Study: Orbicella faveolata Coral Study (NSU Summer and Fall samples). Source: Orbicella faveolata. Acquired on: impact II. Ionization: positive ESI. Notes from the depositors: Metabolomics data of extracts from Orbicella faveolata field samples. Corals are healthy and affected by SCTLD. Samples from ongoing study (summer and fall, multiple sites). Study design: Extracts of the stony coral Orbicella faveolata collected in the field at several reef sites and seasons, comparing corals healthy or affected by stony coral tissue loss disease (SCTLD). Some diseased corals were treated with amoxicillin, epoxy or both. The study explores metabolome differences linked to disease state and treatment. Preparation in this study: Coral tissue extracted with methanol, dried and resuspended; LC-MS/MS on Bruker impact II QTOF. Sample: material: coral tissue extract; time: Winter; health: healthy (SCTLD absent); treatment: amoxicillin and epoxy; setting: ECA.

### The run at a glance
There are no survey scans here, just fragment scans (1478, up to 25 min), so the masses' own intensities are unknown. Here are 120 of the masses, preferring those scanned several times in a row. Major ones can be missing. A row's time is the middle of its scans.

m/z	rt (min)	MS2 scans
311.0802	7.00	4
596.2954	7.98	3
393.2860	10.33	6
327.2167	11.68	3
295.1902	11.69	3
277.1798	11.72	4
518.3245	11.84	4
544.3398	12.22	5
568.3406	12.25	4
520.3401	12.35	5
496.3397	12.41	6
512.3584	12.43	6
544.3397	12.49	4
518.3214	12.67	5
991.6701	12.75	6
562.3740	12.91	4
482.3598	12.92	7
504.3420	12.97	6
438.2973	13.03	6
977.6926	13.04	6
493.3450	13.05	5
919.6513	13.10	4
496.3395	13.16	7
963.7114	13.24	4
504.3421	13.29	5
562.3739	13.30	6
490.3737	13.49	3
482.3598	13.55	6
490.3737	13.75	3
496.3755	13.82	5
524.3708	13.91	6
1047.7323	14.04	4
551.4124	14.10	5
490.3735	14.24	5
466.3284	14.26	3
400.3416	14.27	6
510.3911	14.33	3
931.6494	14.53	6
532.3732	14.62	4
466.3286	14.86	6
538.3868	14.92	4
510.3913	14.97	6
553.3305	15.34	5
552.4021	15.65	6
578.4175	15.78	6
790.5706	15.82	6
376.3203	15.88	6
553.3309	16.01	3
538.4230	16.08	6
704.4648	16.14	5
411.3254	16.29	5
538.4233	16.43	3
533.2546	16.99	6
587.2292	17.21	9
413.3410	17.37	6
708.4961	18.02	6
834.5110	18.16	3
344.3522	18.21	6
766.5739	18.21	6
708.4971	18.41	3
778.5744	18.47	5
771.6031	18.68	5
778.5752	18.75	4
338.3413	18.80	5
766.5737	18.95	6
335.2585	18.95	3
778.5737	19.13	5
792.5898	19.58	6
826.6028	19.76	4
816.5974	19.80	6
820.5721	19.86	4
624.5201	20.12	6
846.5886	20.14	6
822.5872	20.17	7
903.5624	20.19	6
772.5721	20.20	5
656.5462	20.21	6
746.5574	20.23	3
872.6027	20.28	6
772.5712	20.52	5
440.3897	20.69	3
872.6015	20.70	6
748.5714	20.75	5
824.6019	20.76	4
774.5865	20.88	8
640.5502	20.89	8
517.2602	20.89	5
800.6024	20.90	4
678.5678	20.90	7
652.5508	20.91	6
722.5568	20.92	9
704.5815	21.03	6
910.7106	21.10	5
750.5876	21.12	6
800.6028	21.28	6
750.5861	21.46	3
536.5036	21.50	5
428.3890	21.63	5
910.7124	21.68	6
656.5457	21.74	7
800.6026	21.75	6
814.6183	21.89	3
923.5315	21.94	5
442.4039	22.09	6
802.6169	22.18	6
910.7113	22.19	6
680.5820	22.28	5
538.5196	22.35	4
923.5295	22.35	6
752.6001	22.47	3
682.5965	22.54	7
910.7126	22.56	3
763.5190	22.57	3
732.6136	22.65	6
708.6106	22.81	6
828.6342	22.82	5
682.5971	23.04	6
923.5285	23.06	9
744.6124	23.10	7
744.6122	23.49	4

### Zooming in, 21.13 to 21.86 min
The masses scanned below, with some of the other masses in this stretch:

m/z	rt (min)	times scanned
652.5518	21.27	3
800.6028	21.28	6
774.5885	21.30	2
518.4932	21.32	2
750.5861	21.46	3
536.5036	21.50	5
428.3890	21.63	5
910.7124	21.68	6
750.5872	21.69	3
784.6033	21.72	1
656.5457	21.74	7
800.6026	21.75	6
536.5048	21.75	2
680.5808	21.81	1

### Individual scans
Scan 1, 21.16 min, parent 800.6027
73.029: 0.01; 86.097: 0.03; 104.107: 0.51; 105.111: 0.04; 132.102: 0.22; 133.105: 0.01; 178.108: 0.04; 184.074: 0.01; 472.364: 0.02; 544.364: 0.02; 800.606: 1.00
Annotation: Ion formula probably C48H82NO8+.
Fragment ions: 800.606: C48H82NO8+ (precursor); 544.364: C32H50NO6+; 472.364: C26H50NO6+; 178.108: C7H16NO4+; 132.102: C6H14NO2+; 104.107: C5H14NO+; 86.097: C5H12N+

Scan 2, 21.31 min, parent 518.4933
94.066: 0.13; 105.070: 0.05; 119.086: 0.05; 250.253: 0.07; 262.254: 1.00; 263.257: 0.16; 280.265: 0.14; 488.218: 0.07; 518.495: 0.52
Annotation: Ion C34H64NO2+, likely [M+H-H2O]+ of C34H65NO3; structure open. Confidence 0.99. Likely class: Sphingolipids.
Fragment ions: 518.495: C34H64NO2+ (precursor); 262.254: C18H32N+; 250.253: C17H32N+; 119.086: C9H11+; 105.070: C8H9+; 94.066: C6H8N+

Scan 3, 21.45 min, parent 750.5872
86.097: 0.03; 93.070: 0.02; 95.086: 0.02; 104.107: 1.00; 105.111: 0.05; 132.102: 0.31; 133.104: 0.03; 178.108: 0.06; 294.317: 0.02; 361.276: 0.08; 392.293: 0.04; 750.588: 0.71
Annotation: The ion is C44H80NO8+. Confidence 0.99. Likely class: Glycerolipids.
Fragment ions: 750.588: C44H80NO8+ (precursor); 178.108: C7H16NO4+; 132.102: C6H14NO2+; 104.107: C5H14NO+

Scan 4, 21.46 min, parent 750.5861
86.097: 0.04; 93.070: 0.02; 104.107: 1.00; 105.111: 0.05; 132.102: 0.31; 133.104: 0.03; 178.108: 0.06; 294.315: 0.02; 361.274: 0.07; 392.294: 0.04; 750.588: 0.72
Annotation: The ion is C44H80NO8+. Confidence 0.99. Likely class: Glycerolipids.
Fragment ions: 750.588: C44H80NO8+ (precursor); 392.294: C27H38NO+; 361.274: C23H37O3+; 178.108: C7H16NO4+; 132.102: C6H14NO2+; 104.107: C5H14NO+

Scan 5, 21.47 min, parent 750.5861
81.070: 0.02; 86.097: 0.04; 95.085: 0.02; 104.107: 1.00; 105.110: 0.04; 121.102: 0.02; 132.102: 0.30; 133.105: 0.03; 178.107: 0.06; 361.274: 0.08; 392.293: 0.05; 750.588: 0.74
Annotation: The ion is C44H80NO8+. Confidence 0.99. Likely class: Glycerolipids.
Fragment ions: 750.588: C44H80NO8+ (precursor); 392.293: C27H38NO+; 361.274: C23H37O3+; 178.107: C7H16NO4+; 132.102: C6H14NO2+; 104.107: C5H14NO+

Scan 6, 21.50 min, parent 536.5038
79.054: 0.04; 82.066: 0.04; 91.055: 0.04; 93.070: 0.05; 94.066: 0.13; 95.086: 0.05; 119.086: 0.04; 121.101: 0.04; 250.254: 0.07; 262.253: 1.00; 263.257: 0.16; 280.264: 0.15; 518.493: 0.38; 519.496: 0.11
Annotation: Ion C34H66NO3+, likely [M+H]+ of C34H65NO3; structure open. Confidence 0.96. Likely class: Sphingolipids.
Fragment ions: 518.493: C34H64NO2+ (H2O lost); 280.264: C18H34NO+; 262.253: C18H32N+; 119.086: C9H11+; 95.086: C7H11+; 94.066: C6H8N+; 93.070: C7H9+; 82.066: C5H8N+; 79.054: C6H7+

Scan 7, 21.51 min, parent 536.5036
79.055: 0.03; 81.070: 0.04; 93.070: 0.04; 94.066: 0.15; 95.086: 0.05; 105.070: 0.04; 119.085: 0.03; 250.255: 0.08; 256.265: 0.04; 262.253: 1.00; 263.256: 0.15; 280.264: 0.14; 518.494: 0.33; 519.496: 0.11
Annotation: Ion C34H66NO3+, likely [M+H]+ of C34H65NO3; structure open. Confidence 0.96. Likely class: Sphingolipids.
Fragment ions: 518.494: C34H64NO2+ (H2O lost); 280.264: C18H34NO+; 262.253: C18H32N+; 95.086: C7H11+; 94.066: C6H8N+; 81.070: C6H9+

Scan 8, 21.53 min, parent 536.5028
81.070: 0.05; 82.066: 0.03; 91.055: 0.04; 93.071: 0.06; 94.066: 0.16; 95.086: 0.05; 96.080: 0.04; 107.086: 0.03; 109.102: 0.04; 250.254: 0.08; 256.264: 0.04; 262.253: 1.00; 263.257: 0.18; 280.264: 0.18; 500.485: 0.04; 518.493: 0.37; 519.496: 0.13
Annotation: Ion C34H66NO3+, likely [M+H]+ of C34H65NO3; structure open. Confidence 0.97. Likely class: Sphingolipids.
Fragment ions: 518.493: C34H64NO2+ (H2O lost); 280.264: C18H34NO+; 262.253: C18H32N+; 109.102: C8H13+; 95.086: C7H11+; 94.066: C6H8N+; 93.071: C7H9+; 91.055: C7H7+; 81.070: C6H9+

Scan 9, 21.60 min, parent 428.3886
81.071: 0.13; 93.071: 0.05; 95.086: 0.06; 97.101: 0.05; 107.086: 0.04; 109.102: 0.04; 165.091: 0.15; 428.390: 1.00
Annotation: The ion is C29H50NO+. A better scan would help confirm this. Confidence 0.97.
Fragment ions: 428.390: C29H50NO+ (precursor); 109.102: C8H13+; 107.086: C8H11+; 97.101: C7H13+; 95.086: C7H11+; 93.071: C7H9+; 81.071: C6H9+

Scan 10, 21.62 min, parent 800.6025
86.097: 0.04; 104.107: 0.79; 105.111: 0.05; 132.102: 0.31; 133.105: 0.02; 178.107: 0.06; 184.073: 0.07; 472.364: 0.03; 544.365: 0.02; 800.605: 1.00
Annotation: Ion formula probably C48H82NO8+.
Fragment ions: 800.605: C48H82NO8+ (precursor); 472.364: C26H50NO6+; 178.107: C7H16NO4+; 132.102: C6H14NO2+; 104.107: C5H14NO+; 86.097: C5H12N+

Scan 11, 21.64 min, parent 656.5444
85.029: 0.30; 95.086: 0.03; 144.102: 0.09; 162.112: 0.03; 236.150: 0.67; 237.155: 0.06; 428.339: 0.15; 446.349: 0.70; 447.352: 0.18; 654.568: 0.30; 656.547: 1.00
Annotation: [M+H]+ of DGTS 28:0, C38H73NO7 (rule-based lipid annotation). Sum composition; the individual chains are not resolved.
Fragment ions: 656.547: C38H74NO7+ (precursor); 446.349: C24H48NO6+; 428.339: C24H46NO5+; 236.150: C10H22NO5+; 162.112: C7H16NO3+; 144.102: C7H14NO2+; 95.086: C7H11+; 85.029: C4H5O2+

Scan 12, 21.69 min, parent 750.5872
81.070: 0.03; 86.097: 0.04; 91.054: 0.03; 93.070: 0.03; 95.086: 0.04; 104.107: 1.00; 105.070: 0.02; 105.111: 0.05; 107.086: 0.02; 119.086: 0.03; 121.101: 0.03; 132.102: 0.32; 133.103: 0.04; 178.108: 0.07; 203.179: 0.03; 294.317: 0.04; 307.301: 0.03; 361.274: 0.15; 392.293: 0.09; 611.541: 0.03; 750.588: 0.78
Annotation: Ion C44H80NO8+, likely [M+H]+ of C44H79NO8; structure open. Confidence 0.81. Likely class: Glycerolipids.
Fragment ions: 750.588: C44H80NO8+ (precursor); 361.274: C23H37O3+; 178.108: C7H16NO4+; 132.102: C6H14NO2+; 104.107: C5H14NO+; 95.086: C7H11+; 86.097: C5H12N+

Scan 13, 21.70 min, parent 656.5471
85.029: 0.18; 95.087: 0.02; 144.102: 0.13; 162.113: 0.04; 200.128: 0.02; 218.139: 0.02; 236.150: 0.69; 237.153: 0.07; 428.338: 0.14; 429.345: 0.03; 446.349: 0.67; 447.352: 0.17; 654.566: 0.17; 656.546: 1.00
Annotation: Lipid: DGTS 28:0 (C38H73NO7, [M+H]+). Sum composition; the individual chains are not resolved.
Fragment ions: 656.546: C38H74NO7+ (precursor); 446.349: C24H48NO6+; 428.338: C24H46NO5+; 236.150: C10H22NO5+; 162.113: C7H16NO3+; 144.102: C7H14NO2+; 85.029: C4H5O2+

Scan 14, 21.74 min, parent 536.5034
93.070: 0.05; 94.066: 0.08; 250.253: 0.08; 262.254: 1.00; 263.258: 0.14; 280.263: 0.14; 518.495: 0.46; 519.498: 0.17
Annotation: Ion C34H66NO3+, likely [M+H]+ of C34H65NO3; structure open. Confidence 0.98. Likely class: Sphingolipids.
Fragment ions: 518.495: C34H64NO2+ (H2O lost); 280.263: C18H34NO+; 262.254: C18H32N+; 250.253: C17H32N+; 94.066: C6H8N+; 93.070: C7H9+

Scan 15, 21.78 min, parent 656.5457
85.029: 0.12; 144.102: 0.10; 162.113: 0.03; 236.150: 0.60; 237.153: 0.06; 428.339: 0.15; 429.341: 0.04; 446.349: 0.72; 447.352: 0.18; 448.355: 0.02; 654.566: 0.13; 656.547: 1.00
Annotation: DGTS 28:0, C38H73NO7, [M+H]+; DGTS or DGTA betaine lipid by its class-specific fragments.
Fragment ions: 656.547: C38H74NO7+ (precursor); 446.349: C24H48NO6+; 428.339: C24H46NO5+; 236.150: C10H22NO5+; 162.113: C7H16NO3+; 144.102: C7H14NO2+; 85.029: C4H5O2+

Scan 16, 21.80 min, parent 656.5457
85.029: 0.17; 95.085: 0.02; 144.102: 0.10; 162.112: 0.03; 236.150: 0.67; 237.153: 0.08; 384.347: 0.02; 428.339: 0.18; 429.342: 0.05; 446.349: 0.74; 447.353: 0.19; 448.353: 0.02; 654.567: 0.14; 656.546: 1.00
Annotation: DGTS or DGTA betaine lipid; DGTS 28:0; C38H73NO7; [M+H]+. Sum composition; the individual chains are not resolved.
Fragment ions: 656.546: C38H74NO7+ (precursor); 446.349: C24H48NO6+; 428.339: C24H46NO5+; 236.150: C10H22NO5+; 162.112: C7H16NO3+; 144.102: C7H14NO2+; 85.029: C4H5O2+

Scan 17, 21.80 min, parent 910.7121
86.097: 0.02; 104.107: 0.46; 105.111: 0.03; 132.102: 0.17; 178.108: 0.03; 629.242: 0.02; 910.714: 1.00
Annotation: Ion formula probably C56H96NO8+.
Fragment ions: 910.714: C56H96NO8+ (precursor); 178.108: C7H16NO4+; 132.102: C6H14NO2+; 104.107: C5H14NO+

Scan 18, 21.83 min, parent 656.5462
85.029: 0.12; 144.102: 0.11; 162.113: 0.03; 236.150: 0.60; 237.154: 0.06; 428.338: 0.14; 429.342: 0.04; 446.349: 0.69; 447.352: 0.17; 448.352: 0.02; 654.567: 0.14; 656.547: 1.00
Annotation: Lipid: DGTS 28:0 (C38H73NO7, [M+H]+).
Fragment ions: 656.547: C38H74NO7+ (precursor); 446.349: C24H48NO6+; 428.338: C24H46NO5+; 236.150: C10H22NO5+; 162.113: C7H16NO3+; 144.102: C7H14NO2+; 85.029: C4H5O2+

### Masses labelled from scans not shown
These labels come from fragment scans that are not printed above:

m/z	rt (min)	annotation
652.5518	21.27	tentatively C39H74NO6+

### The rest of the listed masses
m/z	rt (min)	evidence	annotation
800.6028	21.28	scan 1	tentatively C48H82NO8+
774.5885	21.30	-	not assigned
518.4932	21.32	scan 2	probably C34H65NO3 [M+H-H2O]+
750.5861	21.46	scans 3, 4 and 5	C44H80NO8+
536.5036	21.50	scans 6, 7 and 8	probably C34H65NO3 [M+H]+
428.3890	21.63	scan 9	probably C29H50NO+
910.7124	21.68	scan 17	tentatively C56H96NO8+
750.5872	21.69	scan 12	probably C44H79NO8 [M+H]+
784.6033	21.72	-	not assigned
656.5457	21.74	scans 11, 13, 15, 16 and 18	DGTS 28:0, C38H73NO7 [M+H]+
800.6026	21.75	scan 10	tentatively C48H82NO8+
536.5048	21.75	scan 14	probably C34H65NO3 [M+H]+
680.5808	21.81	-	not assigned